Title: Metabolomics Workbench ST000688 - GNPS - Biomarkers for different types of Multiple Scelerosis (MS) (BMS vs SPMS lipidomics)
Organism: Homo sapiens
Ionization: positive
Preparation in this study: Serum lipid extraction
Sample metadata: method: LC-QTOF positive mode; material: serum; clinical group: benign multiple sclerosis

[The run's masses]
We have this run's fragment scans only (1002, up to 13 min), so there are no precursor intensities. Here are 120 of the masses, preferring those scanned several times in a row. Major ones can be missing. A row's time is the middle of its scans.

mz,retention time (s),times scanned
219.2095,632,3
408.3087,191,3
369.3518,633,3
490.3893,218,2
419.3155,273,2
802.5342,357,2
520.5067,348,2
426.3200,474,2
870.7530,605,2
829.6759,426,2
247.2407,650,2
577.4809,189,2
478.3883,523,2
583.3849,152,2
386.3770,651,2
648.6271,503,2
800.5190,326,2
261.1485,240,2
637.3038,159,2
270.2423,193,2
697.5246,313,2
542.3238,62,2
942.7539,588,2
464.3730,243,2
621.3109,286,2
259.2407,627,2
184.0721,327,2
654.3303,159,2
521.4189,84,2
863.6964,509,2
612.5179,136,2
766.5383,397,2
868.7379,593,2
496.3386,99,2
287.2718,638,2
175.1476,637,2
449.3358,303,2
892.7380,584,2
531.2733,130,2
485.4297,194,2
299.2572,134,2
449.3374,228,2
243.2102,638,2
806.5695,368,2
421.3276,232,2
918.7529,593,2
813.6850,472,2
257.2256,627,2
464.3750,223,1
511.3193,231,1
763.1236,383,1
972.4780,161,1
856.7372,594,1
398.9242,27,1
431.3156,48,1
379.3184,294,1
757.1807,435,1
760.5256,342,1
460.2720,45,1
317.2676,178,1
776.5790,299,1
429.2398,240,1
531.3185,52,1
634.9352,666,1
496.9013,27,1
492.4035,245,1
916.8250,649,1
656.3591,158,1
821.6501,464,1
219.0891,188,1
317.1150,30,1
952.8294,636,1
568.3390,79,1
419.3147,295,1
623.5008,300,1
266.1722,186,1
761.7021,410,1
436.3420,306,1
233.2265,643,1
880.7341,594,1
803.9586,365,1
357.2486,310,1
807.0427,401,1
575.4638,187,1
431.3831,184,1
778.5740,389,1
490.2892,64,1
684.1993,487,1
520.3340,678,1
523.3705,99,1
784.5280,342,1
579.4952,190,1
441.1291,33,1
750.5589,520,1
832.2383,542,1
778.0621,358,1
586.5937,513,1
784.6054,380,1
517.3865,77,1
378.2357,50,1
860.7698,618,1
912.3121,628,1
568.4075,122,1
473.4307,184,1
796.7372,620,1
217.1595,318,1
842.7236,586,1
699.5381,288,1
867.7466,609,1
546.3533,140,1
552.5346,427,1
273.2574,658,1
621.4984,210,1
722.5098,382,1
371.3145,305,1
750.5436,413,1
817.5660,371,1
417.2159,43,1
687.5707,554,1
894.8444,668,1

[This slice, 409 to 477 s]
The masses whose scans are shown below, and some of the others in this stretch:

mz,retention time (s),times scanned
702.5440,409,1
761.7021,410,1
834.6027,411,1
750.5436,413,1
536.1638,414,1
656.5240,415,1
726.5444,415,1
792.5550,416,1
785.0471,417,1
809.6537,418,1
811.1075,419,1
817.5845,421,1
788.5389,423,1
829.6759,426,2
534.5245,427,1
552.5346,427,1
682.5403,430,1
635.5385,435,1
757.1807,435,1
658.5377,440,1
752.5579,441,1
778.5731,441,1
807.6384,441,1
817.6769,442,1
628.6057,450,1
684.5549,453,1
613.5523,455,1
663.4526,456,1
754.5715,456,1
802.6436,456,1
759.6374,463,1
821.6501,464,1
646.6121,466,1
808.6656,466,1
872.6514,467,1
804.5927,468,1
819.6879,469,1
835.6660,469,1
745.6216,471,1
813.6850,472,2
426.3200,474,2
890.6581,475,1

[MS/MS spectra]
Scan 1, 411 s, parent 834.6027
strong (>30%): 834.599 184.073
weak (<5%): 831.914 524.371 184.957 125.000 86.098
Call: Lipid: PC 40:6 (C48H84NO8P, [M+H]+).
Peak assignments:
834.599 = precursor
184.073 = C5H15NO4P+
125.000 = C2H6O4P+

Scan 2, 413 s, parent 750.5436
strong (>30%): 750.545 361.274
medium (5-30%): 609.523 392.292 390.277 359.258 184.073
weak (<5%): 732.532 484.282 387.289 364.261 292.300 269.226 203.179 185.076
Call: The ion is C43H77NO7P+. Confidence 1.00. Likely class: Glycerophospholipids.
Peak assignments:
750.545 = precursor
732.532 = C43H75NO6P+ loss of H2O
609.523 = C41H69O3+ loss of C2H8NO4P
484.282 = C25H43NO6P+
387.289 = C25H39O3+
361.274 = C23H37O3+
359.258 = C23H35O3+
292.300 = C20H38N+
203.179 = C15H23+
184.073 = C5H15NO4P+

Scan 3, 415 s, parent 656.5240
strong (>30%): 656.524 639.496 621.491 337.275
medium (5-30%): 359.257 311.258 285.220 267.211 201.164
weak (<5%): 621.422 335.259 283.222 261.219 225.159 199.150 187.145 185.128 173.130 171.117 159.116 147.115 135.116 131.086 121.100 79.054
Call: diacylglycerol; DG 18:2_20:5; C41H66O5; [M+NH4]+.
Peak assignments:
656.524 = precursor
639.496 = C41H67O5+ loss of NH3
621.491 = C41H65O4+ loss of H2O + NH3
359.257 = C23H35O3+
337.275 = C21H37O3+
335.259 = C21H35O3+
311.258 = C19H35O3+
285.220 = C20H29O+
267.211 = C20H27+
201.164 = C15H21+

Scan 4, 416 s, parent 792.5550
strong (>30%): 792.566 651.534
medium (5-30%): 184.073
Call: The ion is C45H79NO8P+. Confidence 0.99. Likely class: Glycerophospholipids.
Peak assignments:
651.534 = C43H71O4+ loss of C2H8NO4P
184.073 = C5H15NO4P+

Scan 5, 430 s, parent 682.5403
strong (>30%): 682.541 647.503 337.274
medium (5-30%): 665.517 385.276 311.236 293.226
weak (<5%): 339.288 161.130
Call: [M+NH4]+ of DG 18:2_22:6, C43H68O5 (rule-based lipid annotation).
Peak assignments:
682.541 = precursor
665.517 = C43H69O5+ loss of NH3
647.503 = C43H67O4+ loss of H2O + NH3
337.274 = C21H37O3+
311.236 = C22H31O+
293.226 = C22H29+

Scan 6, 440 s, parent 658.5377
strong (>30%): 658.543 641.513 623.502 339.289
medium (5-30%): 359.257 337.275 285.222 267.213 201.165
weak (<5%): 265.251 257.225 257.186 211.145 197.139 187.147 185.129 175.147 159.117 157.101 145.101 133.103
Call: diacylglycerol; DG 18:1_20:5; C41H68O5; [M+NH4]+. Double-bond positions are not determined.
Peak assignments:
658.543 = precursor
641.513 = C41H69O5+ loss of NH3
623.502 = C41H67O4+ loss of H2O + NH3
359.257 = C23H35O3+
339.289 = C21H39O3+
337.275 = C21H37O3+
285.222 = C20H29O+
257.225 = C19H29+
201.165 = C15H21+
157.101 = C12H13+

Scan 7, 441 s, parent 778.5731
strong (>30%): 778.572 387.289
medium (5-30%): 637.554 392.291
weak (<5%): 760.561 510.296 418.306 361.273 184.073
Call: The ion is C45H81NO7P+. Confidence 1.00. Likely class: Glycerophospholipids.
Peak assignments:
778.572 = precursor
760.561 = C45H79NO6P+ loss of H2O
637.554 = C43H73O3+ loss of C2H8NO4P
510.296 = C27H45NO6P+
418.306 = C22H45NO4P+
392.291 = C20H43NO4P+
387.289 = C25H39O3+
361.273 = C23H37O3+
184.073 = C5H15NO4P+

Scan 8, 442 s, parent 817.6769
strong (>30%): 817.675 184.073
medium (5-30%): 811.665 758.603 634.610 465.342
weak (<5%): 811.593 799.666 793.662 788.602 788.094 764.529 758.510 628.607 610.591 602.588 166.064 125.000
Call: Tentatively the lipid SM 41:1;O3 (C46H93N2O7P, [M+H]+). A better scan would help confirm this. Confidence 0.69.
Peak assignments:
817.675 = precursor
758.603 = C43H85NO7P+ loss of C3H9N
634.610 = C41H80NO3+ loss of C5H14NO4P
602.588 = C40H76NO2+
465.342 = C23H50N2O5P+
184.073 = C5H15NO4P+
125.000 = C2H6O4P+

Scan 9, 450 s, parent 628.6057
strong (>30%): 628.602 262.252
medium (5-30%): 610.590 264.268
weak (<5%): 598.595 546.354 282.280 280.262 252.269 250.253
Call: Lipid: Cer 42:3;O2 (C42H79NO3, [M+H-H2O]+). Only the total of carbons and double bonds is known.
Peak assignments:
628.602 = precursor
610.590 = C42H76NO+ loss of H2O
598.595 = C41H76NO+ loss of CH2O
282.280 = C18H36NO+
280.262 = C18H34NO+
264.268 = C18H34N+
262.252 = C18H32N+
250.253 = C17H32N+

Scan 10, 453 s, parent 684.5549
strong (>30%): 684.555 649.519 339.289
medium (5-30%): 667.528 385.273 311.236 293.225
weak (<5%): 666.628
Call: [M+NH4]+ of DG 18:1_22:6, C43H70O5 (rule-based lipid annotation).
Peak assignments:
684.555 = precursor
667.528 = C43H71O5+ loss of NH3
649.519 = C43H69O4+ loss of H2O + NH3
385.273 = C25H37O3+
339.289 = C21H39O3+
311.236 = C22H31O+
293.225 = C22H29+

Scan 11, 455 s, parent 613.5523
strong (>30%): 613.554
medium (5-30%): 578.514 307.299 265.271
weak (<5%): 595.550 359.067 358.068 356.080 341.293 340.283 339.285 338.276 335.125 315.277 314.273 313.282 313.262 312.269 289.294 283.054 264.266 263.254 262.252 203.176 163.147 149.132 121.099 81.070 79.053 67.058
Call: Losses from the precursor: H2O + NH3 to 578.514. Low-mass fragments fit 149.132 C11H17+, 81.070 C6H9+.

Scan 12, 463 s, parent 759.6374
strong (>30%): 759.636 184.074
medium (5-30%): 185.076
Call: sphingomyelin; SM 38:1;O2; C43H87N2O6P; [M+H]+.
Peak assignments:
759.636 = precursor
184.074 = C5H15NO4P+

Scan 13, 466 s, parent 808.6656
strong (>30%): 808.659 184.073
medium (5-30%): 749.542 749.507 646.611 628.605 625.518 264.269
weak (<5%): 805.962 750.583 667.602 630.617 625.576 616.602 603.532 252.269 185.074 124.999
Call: Losses from the precursor: C6H10O5 to 646.611, C6H12O6 to 628.605.

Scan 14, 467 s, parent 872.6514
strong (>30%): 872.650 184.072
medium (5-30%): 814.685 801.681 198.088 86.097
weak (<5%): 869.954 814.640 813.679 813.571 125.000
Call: [M+H]+ of PC O-44:8, C52H90NO7P (rule-based lipid annotation).
Peak assignments:
872.650 = precursor
198.088 = C6H17NO4P+
184.072 = C5H15NO4P+
125.000 = C2H6O4P+
86.097 = C5H12N+

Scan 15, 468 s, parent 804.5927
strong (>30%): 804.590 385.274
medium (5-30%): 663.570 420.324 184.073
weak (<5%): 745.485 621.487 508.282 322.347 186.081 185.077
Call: The ion is C47H83NO7P+. Confidence 0.95.
Peak assignments:
804.590 = precursor
663.570 = C45H75O3+ loss of C2H8NO4P
508.282 = C27H43NO6P+
385.274 = C25H37O3+
184.073 = C5H15NO4P+

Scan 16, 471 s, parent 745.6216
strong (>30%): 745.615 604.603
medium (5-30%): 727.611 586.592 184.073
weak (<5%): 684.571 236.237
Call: Losses from the precursor: H2O to 727.611, C2H8NO4P to 604.603. Candidate ion formulas, none certain: C42H86N2O6P+ 0.84. The first would be C42H85N2O6P as [M+H]+. Under C42H86N2O6P+: assigned product ions: 727.611 C42H84N2O5P+, 684.571 C40H79NO5P+, 604.603 C40H78NO2+, 586.592 C40H76NO+, 184.073 C5H15NO4P+.

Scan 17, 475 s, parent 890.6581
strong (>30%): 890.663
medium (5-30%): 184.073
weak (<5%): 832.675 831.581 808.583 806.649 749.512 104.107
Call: phosphatidylcholine; PC 44:6; C52H92NO8P; [M+H]+.
Peak assignments:
890.663 = precursor
808.583 = C46H83NO8P+ loss of C6H10
749.512 = C43H74O8P+ loss of C9H19N
184.073 = C5H15NO4P+
104.107 = C5H14NO+

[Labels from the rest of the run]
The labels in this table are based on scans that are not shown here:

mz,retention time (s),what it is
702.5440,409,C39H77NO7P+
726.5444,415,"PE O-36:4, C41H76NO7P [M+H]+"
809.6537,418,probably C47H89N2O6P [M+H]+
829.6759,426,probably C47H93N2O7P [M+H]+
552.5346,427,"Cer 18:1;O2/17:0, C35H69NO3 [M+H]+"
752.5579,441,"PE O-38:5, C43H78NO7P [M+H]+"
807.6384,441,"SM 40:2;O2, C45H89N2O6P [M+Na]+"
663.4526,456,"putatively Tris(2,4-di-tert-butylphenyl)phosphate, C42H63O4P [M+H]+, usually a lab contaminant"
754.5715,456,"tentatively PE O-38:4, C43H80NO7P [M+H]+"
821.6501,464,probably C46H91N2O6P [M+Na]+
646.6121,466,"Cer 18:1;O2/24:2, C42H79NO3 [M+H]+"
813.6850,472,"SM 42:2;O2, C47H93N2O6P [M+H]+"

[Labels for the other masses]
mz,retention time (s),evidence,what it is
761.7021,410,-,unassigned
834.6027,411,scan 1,"PC 40:6, C48H84NO8P [M+H]+"
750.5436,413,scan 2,C43H77NO7P+
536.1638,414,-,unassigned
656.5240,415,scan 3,"DG 18:2_20:5, C41H66O5 [M+NH4]+"
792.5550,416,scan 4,C45H79NO8P+
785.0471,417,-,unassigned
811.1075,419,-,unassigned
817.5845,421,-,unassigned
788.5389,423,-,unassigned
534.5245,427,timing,probably [M+H-H2O]+ of the molecule that gives 552.5346 (Cer 18:1;O2/17:0)
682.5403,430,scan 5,"DG 18:2_22:6, C43H68O5 [M+NH4]+"
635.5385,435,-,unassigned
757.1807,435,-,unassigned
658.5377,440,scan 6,"DG 18:1_20:5, C41H68O5 [M+NH4]+"
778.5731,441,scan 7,C45H81NO7P+
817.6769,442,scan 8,"tentatively SM 41:1;O3, C46H93N2O7P [M+H]+"
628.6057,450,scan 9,"Cer 42:3;O2, C42H79NO3 [M+H-H2O]+"
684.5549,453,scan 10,"DG 18:1_22:6, C43H70O5 [M+NH4]+"
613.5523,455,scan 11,unassigned
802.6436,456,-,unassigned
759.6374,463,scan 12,"SM 38:1;O2, C43H87N2O6P [M+H]+"
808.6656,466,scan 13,unassigned
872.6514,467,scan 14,"PC O-44:8, C52H90NO7P [M+H]+"
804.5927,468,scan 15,C47H83NO7P+
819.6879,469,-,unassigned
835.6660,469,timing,probably [M+Na]+ of the molecule that gives 813.6850 (SM 42:2;O2)
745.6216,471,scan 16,unassigned
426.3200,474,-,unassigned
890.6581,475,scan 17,"PC 44:6, C52H92NO8P [M+H]+"

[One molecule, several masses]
- At 427 s, 2 masses probably come from one molecule, Cer 18:1;O2/17:0 (C35H69NO3): 552.5346 [M+H]+ and 534.5245 [M+H-H2O]+.
- At 472 s, 2 masses probably come from one molecule, SM 42:2;O2 (C47H93N2O6P): 813.6850 [M+H]+ and 835.6660 [M+Na]+.